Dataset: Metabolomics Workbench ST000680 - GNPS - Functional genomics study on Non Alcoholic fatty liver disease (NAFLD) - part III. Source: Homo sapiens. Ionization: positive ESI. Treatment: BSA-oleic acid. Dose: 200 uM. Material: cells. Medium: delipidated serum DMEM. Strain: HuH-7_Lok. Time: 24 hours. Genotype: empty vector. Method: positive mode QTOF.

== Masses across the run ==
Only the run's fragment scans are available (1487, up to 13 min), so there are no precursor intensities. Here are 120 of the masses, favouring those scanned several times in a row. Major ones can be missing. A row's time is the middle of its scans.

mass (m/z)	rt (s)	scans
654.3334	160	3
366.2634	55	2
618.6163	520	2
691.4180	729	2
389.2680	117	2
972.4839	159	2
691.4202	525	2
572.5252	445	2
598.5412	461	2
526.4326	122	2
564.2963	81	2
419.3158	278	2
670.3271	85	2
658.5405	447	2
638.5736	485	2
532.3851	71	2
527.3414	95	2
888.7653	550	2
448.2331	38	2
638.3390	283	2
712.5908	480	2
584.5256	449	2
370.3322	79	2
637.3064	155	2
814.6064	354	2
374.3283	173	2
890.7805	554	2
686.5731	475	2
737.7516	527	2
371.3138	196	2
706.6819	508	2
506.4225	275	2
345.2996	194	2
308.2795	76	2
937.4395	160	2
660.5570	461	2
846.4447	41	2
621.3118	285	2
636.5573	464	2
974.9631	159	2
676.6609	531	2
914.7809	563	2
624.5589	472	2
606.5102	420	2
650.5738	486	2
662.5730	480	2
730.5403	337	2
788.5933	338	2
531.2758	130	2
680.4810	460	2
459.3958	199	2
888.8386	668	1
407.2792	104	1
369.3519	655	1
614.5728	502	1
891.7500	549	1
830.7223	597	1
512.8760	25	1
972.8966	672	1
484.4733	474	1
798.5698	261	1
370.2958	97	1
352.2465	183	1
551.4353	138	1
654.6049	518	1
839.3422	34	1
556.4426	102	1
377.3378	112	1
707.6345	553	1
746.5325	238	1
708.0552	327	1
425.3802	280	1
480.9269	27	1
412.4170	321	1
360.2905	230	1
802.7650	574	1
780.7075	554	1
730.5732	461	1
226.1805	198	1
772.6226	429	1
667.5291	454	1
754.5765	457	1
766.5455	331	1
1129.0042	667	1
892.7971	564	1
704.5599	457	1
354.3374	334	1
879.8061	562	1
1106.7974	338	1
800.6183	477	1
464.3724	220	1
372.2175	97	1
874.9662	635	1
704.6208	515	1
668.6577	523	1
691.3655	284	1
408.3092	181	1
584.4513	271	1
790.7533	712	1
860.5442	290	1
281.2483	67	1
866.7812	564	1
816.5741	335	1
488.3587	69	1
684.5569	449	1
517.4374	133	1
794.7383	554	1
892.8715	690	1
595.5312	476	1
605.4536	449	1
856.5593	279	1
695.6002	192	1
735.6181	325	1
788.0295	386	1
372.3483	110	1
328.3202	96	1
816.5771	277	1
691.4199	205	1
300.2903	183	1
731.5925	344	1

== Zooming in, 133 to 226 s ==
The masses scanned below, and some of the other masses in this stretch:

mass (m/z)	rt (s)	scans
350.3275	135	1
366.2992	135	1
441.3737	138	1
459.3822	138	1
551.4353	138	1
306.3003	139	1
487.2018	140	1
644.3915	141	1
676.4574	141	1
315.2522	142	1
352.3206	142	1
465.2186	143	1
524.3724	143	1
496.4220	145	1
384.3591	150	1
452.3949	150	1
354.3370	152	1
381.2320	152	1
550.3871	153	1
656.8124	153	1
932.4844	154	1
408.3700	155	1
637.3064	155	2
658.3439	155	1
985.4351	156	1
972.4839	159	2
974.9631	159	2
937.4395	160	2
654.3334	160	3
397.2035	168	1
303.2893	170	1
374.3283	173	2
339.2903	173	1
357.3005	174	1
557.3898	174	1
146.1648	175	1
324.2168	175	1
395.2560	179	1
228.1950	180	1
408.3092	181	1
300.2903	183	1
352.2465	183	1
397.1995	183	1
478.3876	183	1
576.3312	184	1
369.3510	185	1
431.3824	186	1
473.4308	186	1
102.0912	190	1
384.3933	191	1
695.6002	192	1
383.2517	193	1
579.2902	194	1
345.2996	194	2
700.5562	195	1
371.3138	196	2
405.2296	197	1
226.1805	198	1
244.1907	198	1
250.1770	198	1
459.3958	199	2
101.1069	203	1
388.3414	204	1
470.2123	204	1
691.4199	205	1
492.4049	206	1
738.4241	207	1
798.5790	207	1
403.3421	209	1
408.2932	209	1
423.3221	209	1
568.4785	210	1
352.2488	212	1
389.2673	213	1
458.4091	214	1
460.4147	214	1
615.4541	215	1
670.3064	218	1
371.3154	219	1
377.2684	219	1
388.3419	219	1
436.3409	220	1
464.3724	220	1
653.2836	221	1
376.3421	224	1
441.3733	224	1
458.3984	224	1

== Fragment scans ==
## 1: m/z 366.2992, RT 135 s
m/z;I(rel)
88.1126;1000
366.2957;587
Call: Ion C20H41NNaO3+, likely [M+Na]+ of C20H41NO3; structure open. Another ion of the same compound would help confirm this.
Annotated peaks: m/z 88.1126 C5H14N+; m/z 366.2957 precursor

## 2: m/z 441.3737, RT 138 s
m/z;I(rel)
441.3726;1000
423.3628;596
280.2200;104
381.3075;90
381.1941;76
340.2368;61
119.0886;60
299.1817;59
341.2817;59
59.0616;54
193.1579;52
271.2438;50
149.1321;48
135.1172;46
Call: Ion formula C30H49O2+; adduct and structure open.
Annotated peaks: m/z 135.1172 C10H15+; m/z 149.1321 C11H17+; m/z 193.1579 C13H21O+; m/z 280.2200 C21H28+•; m/z 341.2817 C24H37O+; m/z 423.3628 C30H47O+ (H2O lost); m/z 441.3726 precursor

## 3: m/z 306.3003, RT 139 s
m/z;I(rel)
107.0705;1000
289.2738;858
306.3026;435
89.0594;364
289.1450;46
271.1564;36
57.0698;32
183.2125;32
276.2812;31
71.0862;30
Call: Ion C17H40NO3+, likely [M+NH4]+ of C17H36O3; structure open. Class: Organooxygen compounds.
Annotated peaks: m/z 107.0705 C4H11O3+; m/z 289.2738 C17H37O3+ (NH3 lost); m/z 306.3026 precursor
Chance of each structure for C17H36O3 [M+NH4]+: 0.44 2-(2-tridecoxyethoxy)ethanol, CCCCCCCCCCCCCOCCOCCO; 0.03 2-[2-(11-methyldodecoxy)ethoxy]ethanol, CC(C)CCCCCCCCCCOCCOCCO; 0.53 not listed

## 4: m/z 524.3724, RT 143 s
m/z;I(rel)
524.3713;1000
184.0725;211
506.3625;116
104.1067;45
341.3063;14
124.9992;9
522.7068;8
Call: Level 3: LPC 18:0 | C26H54NO7P | [M+H]+.
Annotated peaks: m/z 104.1067 C5H14NO+; m/z 124.9992 C2H6O4P+; m/z 184.0725 C5H15NO4P+; m/z 341.3063 C21H41O3+; m/z 506.3625 C26H53NO6P+ (H2O lost); m/z 524.3713 precursor

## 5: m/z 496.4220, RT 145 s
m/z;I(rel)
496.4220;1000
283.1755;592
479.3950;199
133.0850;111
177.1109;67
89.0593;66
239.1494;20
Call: Ion C26H58NO7+, likely [M+NH4]+ of C26H54O7; structure open. Class: Organooxygen compounds.
Annotated peaks: m/z 283.1755 C12H27O7+; m/z 479.3950 C26H55O7+ (NH3 lost); m/z 496.4220 precursor

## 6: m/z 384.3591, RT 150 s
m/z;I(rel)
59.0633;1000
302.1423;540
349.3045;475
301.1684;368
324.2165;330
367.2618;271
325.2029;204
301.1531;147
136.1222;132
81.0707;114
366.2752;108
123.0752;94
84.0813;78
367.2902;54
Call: Small ions: 84.0813 C5H10N+, 81.0707 C6H9+.

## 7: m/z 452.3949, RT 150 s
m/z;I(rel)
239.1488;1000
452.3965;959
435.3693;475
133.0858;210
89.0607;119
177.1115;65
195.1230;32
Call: Ion C24H54NO6+, likely [M+NH4]+ of C24H50O6; structure open. Class: Organooxygen compounds.
Annotated peaks: m/z 239.1488 C10H23O6+; m/z 435.3693 C24H51O6+ (NH3 lost); m/z 452.3965 precursor
Chance of each structure for C24H50O6 [M+NH4]+: 0.43 CCCCCCCCCCCCCCOCCOCCOCCOCCOCCO; 0.05 CCCCCCCCCCCCC(C)OCCOCCOCCOCCOCCO (in silico); 0.52 not listed

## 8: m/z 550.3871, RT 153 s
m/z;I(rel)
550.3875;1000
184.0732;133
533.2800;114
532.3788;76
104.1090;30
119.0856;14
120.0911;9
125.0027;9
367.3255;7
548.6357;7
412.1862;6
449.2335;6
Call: Tentatively the lipid LPC 20:1 (C28H56NO7P, [M+H]+).
Annotated peaks: m/z 119.0856 C9H11+; m/z 184.0732 C5H15NO4P+; m/z 532.3788 C28H55NO6P+ (H2O lost); m/z 550.3875 precursor

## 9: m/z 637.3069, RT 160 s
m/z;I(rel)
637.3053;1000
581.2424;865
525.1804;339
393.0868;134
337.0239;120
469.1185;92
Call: Ion formula probably C33H51O8P2+. Another ion of the same compound would help confirm this.
Annotated peaks: m/z 393.0868 C15H23O8P2+; m/z 469.1185 C21H27O8P2+; m/z 525.1804 C25H35O8P2+; m/z 581.2424 C29H43O8P2+ (C4H8 lost); m/z 637.3053 precursor

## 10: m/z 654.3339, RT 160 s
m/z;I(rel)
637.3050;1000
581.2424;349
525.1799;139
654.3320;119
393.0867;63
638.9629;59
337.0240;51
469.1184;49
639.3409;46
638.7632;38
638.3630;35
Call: [M+NH4]+ of C33H50O8P2; best candidate, uncertain: CC(C)(C)c1ccc(OP2(=O)OCC3(CO2)COP(=O)(Oc2ccc(C(C)(C)C)cc2C(C)(C)C)OC3)c(C(C)(C)C)c1.
Annotated peaks: m/z 393.0867 C15H23O8P2+; m/z 469.1184 C21H27O8P2+; m/z 525.1799 C25H35O8P2+; m/z 581.2424 C29H43O8P2+ (C4H11N lost); m/z 637.3050 C33H51O8P2+ (NH3 lost); m/z 654.3320 precursor
Chance of each structure for C33H50O8P2 [M+NH4]+: 0.63 CC(C)(C)c1ccc(OP2(=O)OCC3(CO2)COP(=O)(Oc2ccc(C(C)(C)C)cc2C(C)(C)C)OC3)c(C(C)(C)C)c1; 0.37 not listed

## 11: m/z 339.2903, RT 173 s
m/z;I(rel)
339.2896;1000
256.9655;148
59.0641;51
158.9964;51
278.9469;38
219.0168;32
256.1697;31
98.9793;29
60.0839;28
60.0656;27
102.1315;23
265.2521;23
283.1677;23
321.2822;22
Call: Ion formula probably C21H39O3+. May be an in-source fragment.

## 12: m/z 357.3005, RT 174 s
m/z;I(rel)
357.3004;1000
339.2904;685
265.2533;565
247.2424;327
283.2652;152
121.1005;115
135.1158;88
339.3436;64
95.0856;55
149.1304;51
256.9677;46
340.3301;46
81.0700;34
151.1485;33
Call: MG 18:1, C21H40O4, [M+H]+ (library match). (monoacylglycerol).
Annotated peaks: m/z 81.0700 C6H9+; m/z 95.0856 C7H11+; m/z 121.1005 C9H13+; m/z 135.1158 C10H15+; m/z 151.1485 C11H19+; m/z 247.2424 C18H31+; m/z 265.2533 C18H33O+ (C3H8O3 lost); m/z 339.2904 C21H39O3+ (H2O lost); m/z 357.3004 precursor

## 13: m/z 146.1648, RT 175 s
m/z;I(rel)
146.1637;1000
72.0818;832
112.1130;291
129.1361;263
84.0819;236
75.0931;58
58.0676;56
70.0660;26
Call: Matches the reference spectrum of spermidine. Formula C7H19N3, ion [M+H]+, structure NCCCCNCCCN.
Annotated peaks: m/z 72.0818 C4H10N+ (piece *CCCCN); m/z 146.1637 precursor

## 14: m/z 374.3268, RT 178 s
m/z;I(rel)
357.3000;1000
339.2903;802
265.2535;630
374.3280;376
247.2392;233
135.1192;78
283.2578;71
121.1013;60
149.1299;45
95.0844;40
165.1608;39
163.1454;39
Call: Comes out with scan 12, and together they fit one molecule, C21H40O4, as [M+H]+ there and [M+NH4]+ here. [M+NH4]+ of MG 18:1, C21H40O4.
Annotated peaks: m/z 121.1013 C9H13+; m/z 265.2535 C18H33O+; m/z 339.2903 C21H39O3+ (H2O + NH3 lost); m/z 357.3000 C21H41O4+ (NH3 lost); m/z 374.3280 precursor

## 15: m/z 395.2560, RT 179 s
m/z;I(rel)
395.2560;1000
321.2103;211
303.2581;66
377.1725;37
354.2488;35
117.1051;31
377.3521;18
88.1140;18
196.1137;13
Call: Ion formula C21H40KO4+; adduct and structure open. Another ion of the same compound would help confirm this.

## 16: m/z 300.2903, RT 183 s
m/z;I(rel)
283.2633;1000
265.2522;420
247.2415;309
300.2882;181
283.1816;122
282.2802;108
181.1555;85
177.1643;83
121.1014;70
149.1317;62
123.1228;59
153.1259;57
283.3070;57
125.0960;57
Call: Ion formula C18H38NO2+; adduct and structure open.
Annotated peaks: m/z 121.1014 C9H13+; m/z 125.0960 C8H13O+; m/z 149.1317 C11H17+; m/z 247.2415 C18H31+ (2 H2O + NH3 lost); m/z 265.2522 C18H33O+ (H2O + NH3 lost); m/z 282.2802 C18H36NO+ (H2O lost); m/z 283.2633 C18H35O2+ (NH3 lost); m/z 300.2882 precursor

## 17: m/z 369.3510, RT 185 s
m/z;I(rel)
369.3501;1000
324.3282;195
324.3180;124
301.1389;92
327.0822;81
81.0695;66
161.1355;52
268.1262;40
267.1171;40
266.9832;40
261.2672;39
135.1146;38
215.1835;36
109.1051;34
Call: Losses from the precursor: CH3NO to 324.3282. Small ions: 81.0695 C6H9+.

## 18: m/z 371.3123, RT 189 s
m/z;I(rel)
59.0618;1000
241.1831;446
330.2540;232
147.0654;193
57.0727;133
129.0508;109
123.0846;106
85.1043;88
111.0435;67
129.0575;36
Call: Likely siloxane background ion. This scan alone may not settle the call.

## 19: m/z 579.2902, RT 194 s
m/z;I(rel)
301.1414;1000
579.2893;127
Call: Ion formula C32H44NaO8+; adduct and structure open.
Annotated peaks: m/z 301.1414 C16H22NaO4+; m/z 579.2893 precursor

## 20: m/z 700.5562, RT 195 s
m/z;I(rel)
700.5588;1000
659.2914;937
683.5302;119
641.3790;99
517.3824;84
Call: Ion formula probably C36H78NO11+.

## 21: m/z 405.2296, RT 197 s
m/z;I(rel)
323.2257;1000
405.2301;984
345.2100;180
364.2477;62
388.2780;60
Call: Formula candidates: C24H29N4O2+, score 0.08.

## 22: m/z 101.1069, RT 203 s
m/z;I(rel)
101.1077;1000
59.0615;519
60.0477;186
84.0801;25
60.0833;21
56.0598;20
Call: Ion C5H13N2+, likely [M+H]+ of C5H12N2; structure open.

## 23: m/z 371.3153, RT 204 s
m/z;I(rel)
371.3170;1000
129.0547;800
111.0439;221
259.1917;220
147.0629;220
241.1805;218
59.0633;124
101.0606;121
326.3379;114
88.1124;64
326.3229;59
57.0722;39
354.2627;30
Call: [M+H]+ of C22H42O4; best candidate, uncertain: Di(2-ethylhexyl) adipate, CCCCC(CC)COC(=O)CCCCC(=O)OCC(CC)CCCC. Class: Fatty Acyls.
Annotated peaks: m/z 101.0606 C5H9O2+; m/z 111.0439 C6H7O2+; m/z 129.0547 C6H9O3+; m/z 241.1805 C14H25O3+; m/z 259.1917 C14H27O4+; m/z 371.3170 precursor
Chance of each structure for C22H42O4 [M+H]+: 0.57 Di(2-ethylhexyl) adipate, CCCCC(CC)COC(=O)CCCCC(=O)OCC(CC)CCCC; 0.12 Dioctyl adipate, CCCCCCCCOC(=O)CCCCC(=O)OCCCCCCCC; 0.04 bis(6-methylheptyl) hexanedioate, CC(C)CCCCCOC(=O)CCCCC(=O)OCCCCCC(C)C; 0.27 not listed

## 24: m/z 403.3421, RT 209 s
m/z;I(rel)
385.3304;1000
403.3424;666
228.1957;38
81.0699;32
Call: Ion C23H47O5+, likely [M+H]+ of C23H46O5; structure open. Class: Fatty Acyls. This scan alone may not settle the call.
Annotated peaks: m/z 385.3304 C23H45O4+ (H2O lost); m/z 403.3424 precursor
Chance of each structure for C23H46O5 [M+H]+: 0.13 [3-hydroxy-2,2-bis(hydroxymethyl)propyl] octadecanoate, CCCCCCCCCCCCCCCCCC(=O)OCC(CO)(CO)CO; 0.03 CC(CCC(C(=O)OCC(CO)(CO)CO)C(C)CC(C)(C)C)CC(C)(C)C; 0.84 not listed

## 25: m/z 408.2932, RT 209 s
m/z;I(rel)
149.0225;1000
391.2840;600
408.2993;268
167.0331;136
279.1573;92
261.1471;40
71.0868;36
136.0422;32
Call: Ion formula probably C24H42NO2S+. This scan alone may not settle the call. Much of the strong signal is not assigned to this ion.

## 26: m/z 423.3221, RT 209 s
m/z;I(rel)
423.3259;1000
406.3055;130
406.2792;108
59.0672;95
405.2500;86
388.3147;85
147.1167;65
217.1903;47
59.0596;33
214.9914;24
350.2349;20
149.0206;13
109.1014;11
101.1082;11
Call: Small ions: 147.1167 C11H15+, 109.1014 C8H13+, 101.1082 C5H13N2+, 59.0596 C2H7N2+.

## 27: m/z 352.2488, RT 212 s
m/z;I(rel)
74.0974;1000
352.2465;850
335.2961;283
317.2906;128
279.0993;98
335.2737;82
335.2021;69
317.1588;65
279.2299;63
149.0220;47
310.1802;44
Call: Ion formula probably C20H34NO4+. The call may need more than this one scan.

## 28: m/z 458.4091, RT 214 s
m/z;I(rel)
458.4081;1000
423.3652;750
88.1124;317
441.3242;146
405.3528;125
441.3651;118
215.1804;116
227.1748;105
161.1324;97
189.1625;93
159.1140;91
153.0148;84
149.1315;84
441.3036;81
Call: Small ions: 161.1324 C12H17+, 88.1124 C5H14N+.

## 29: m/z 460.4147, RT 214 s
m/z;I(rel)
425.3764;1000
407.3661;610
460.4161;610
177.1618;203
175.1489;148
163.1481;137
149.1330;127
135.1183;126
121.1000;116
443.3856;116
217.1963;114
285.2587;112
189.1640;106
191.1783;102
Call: Ion C30H54NO2+, likely [M+NH4]+ of C30H50O2; structure open. Class: Prenol lipids.
Annotated peaks: m/z 149.1330 C11H17+; m/z 163.1481 C12H19+; m/z 175.1489 C13H19+; m/z 189.1640 C14H21+; m/z 191.1783 C14H23+; m/z 217.1963 C16H25+; m/z 285.2587 C21H33+; m/z 407.3661 C30H47+ (2 H2O + NH3 lost); m/z 425.3764 C30H49O+ (H2O + NH3 lost); m/z 443.3856 C30H51O2+ (NH3 lost); m/z 460.4161 precursor
Chance of each structure for C30H50O2 [M+NH4]+: 0.15 diepoxysqualene, CC(=CCCC=C(C)CCC=C(C)CCC1OC1(C)C)CCC=C(C)CCC1OC1(C)C; 0.04 CC(=CCCC=C(C)CCC1OC1(C)C)CCC=C(C)CCC=C(C)CCC1OC1(C)C; 0.03 Lup-20(29)-ene-2alpha,3beta-diol, C=C(C)C1CCC2(C)CCC3(C)C(CCC4C5(C)CC(O)C(O)C(C)(C)C5CCC43C)C12; 0.78 not listed

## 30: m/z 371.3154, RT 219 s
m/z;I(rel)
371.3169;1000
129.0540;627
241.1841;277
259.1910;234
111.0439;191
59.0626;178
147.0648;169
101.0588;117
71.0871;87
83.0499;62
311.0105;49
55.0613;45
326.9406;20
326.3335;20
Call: [M+H]+ of C22H42O4; best candidate, uncertain: Di(2-ethylhexyl) adipate, CCCCC(CC)COC(=O)CCCCC(=O)OCC(CC)CCCC. Class: Fatty Acyls.
Annotated peaks: m/z 83.0499 C5H7O+; m/z 101.0588 C5H9O2+; m/z 111.0439 C6H7O2+; m/z 129.0540 C6H9O3+; m/z 147.0648 C6H11O4+; m/z 259.1910 C14H27O4+; m/z 371.3169 precursor
Chance of each structure for C22H42O4 [M+H]+: 0.57 Di(2-ethylhexyl) adipate, CCCCC(CC)COC(=O)CCCCC(=O)OCC(CC)CCCC; 0.12 Dioctyl adipate, CCCCCCCCOC(=O)CCCCC(=O)OCCCCCCCC; 0.04 bis(6-methylheptyl) hexanedioate, CC(C)CCCCCOC(=O)CCCCC(=O)OCCCCCC(C)C; 0.27 not listed

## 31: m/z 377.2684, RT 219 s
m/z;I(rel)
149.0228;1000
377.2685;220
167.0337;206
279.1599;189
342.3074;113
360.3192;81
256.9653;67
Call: Ion C23H37O4+, likely [M+H]+ of C23H36O4; structure open. Class: Benzene and substituted derivatives.
Annotated peaks: m/z 149.0228 C8H5O3+; m/z 167.0337 C8H7O4+; m/z 279.1599 C16H23O4+ (C7H14 lost); m/z 377.2685 precursor
Chance of each structure for C23H36O4 [M+H]+: 0.21 2-O-heptan-2-yl 1-O-octyl benzene-1,2-dicarboxylate, CCCCCCCCOC(=O)c1ccccc1C(=O)OC(C)CCCCC; 0.10 CCCCCCCCOC(=O)c1ccccc1C(=O)OC(C)CCC(C)C; 0.05 CCCCCCCCOC(=O)c1ccccc1C(=O)OC(C(C)C)C(C)C; 0.05 2-pentadecoxycarbonylbenzoic acid, CCCCCCCCCCCCCCCOC(=O)c1ccccc1C(=O)O; 0.59 not listed

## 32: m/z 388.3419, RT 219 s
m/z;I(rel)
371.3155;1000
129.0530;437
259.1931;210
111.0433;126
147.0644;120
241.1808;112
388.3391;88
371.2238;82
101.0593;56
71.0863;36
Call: Comes out with scan 30, and the two masses fit one molecule, C22H42O4, as [M+H]+ there and [M+NH4]+ here. So this ion is probably C22H46NO4+.
Annotated peaks: m/z 101.0593 C5H9O2+; m/z 111.0433 C6H7O2+; m/z 147.0644 C6H11O4+; m/z 371.3155 C22H43O4+ (NH3 lost); m/z 388.3391 precursor

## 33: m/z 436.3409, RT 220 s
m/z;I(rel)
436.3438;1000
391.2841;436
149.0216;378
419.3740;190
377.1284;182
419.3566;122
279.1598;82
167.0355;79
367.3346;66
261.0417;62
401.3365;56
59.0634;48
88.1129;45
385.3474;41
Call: Losses from the precursor: C2H7N to 391.2841. Small ions: 88.1129 C5H14N+.

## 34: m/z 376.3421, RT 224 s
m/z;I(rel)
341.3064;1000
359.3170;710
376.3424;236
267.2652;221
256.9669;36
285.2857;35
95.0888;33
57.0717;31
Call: Ion C21H46NO4+, likely [M+NH4]+ of C21H42O4; structure open.
Annotated peaks: m/z 341.3064 C21H41O3+ (H2O + NH3 lost); m/z 359.3170 C21H43O4+ (NH3 lost); m/z 376.3424 precursor

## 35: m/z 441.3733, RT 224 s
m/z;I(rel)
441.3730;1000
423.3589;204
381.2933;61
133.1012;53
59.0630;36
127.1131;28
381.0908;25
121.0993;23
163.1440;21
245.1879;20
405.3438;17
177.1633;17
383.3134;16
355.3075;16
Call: Ion formula probably C30H49O2+.

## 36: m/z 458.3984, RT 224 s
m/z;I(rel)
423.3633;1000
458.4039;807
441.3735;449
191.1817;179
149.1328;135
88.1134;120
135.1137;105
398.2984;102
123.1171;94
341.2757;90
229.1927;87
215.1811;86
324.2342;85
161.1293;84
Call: Formula candidates: C30H52NO2+, score 0.69. If C30H52NO2+: fragments: 441.3735 C30H49O2+, 423.3633 C30H47O+, 149.1328 C11H17+, 123.1171 C9H15+.

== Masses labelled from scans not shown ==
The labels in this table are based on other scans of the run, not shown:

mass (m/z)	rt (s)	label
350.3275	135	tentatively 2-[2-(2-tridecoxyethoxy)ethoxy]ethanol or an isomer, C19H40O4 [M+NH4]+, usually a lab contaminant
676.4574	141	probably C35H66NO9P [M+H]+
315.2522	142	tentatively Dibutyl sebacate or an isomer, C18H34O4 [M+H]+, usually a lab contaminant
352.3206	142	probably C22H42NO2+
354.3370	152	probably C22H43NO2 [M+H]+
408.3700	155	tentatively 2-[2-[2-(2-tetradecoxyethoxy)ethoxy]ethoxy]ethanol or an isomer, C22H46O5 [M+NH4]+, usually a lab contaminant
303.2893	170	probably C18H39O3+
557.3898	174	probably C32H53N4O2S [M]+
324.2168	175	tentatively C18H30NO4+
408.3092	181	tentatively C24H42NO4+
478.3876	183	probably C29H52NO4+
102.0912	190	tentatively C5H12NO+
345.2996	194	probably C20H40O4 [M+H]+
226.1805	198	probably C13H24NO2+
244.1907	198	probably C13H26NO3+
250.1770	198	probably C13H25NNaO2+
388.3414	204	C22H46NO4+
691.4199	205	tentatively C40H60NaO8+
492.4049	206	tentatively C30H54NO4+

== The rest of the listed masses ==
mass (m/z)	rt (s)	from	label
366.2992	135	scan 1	probably C20H41NO3 [M+Na]+
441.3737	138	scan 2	C30H49O2+
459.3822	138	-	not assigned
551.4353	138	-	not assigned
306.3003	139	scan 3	probably C17H36O3 [M+NH4]+, in a PEG-type series, so probably a contaminant
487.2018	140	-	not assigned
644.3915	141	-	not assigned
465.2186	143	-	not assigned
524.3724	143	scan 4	LPC 18:0, C26H54NO7P [M+H]+
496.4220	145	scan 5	probably C26H54O7 [M+NH4]+
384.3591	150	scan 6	not assigned
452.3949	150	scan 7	probably C24H50O6 [M+NH4]+
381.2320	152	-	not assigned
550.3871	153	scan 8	tentatively LPC 20:1, C28H56NO7P [M+H]+
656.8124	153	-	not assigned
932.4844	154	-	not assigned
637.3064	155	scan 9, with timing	probably [M+H]+ of the molecule that gives 654.3334 (C33H50O8P2), usually a lab contaminant
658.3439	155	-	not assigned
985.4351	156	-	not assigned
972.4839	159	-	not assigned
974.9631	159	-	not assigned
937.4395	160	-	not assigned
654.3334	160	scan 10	tentatively CC(C)(C)c1ccc(OP2(=O)OCC3(CO2)COP(=O)(Oc2ccc(C(C)(C)C)cc2C(C)(C)C)OC3)c(C(C)(C)C)c1, C33H50O8P2 [M+NH4]+, usually a lab contaminant
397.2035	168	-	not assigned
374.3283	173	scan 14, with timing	probably [M+NH4]+ of the molecule that gives 357.3005 (putatively MG 18:1)
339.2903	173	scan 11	tentatively C21H39O3+
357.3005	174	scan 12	putatively MG 18:1, C21H40O4 [M+H]+
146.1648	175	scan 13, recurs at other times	putatively spermidine, C7H19N3 [M+H]+ (perhaps background, or a peak's tail)
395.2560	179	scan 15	probably C21H40KO4+
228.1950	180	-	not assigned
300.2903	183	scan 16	C18H38NO2+
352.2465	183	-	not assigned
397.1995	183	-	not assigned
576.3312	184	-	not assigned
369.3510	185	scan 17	not assigned
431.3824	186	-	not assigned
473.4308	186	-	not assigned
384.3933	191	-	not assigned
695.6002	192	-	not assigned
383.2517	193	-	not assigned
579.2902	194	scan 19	C32H44NaO8+
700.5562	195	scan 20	tentatively C36H78NO11+
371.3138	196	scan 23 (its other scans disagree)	tentatively Di(2-ethylhexyl) adipate, C22H42O4 [M+H]+, usually a lab contaminant
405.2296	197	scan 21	not assigned
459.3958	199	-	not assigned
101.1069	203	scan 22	probably C5H12N2 [M+H]+
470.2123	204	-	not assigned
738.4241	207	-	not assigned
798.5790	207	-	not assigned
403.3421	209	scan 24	probably C23H46O5 [M+H]+
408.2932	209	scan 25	tentatively C24H42NO2S+ (the spectrum may be mixed)
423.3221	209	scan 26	not assigned
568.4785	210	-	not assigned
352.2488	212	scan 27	tentatively C20H34NO4+
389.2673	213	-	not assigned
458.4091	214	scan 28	not assigned
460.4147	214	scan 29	probably C30H50O2 [M+NH4]+
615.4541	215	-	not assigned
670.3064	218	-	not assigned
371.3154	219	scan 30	tentatively Di(2-ethylhexyl) adipate, C22H42O4 [M+H]+, usually a lab contaminant
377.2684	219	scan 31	probably C23H36O4 [M+H]+
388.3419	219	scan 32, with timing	probably [M+NH4]+ of the molecule that gives 371.3154 (tentatively Di(2-ethylhexyl) adipate), usually a lab contaminant
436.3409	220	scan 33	not assigned
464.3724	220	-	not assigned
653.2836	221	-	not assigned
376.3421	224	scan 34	probably C21H42O4 [M+NH4]+
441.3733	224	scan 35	tentatively C30H49O2+
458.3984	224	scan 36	not assigned

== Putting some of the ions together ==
- At 160 s, 2 masses probably come from one molecule, tentatively CC(C)(C)c1ccc(OP2(=O)OCC3(CO2)COP(=O)(Oc2ccc(C(C)(C)C)cc2C(C)(C)C)OC3)c(C(C)(C)C)c1 (C33H50O8P2), usually a lab contaminant: 654.3334 [M+NH4]+ and 637.3064 [M+H]+.
- At 174 s, 2 masses probably come from one molecule, putatively MG 18:1 (C21H40O4): 357.3005 [M+H]+ and 374.3283 [M+NH4]+.
- At 219 s, 2 masses probably come from one molecule, tentatively Di(2-ethylhexyl) adipate (C22H42O4), usually a lab contaminant: 371.3154 [M+H]+ and 388.3419 [M+NH4]+.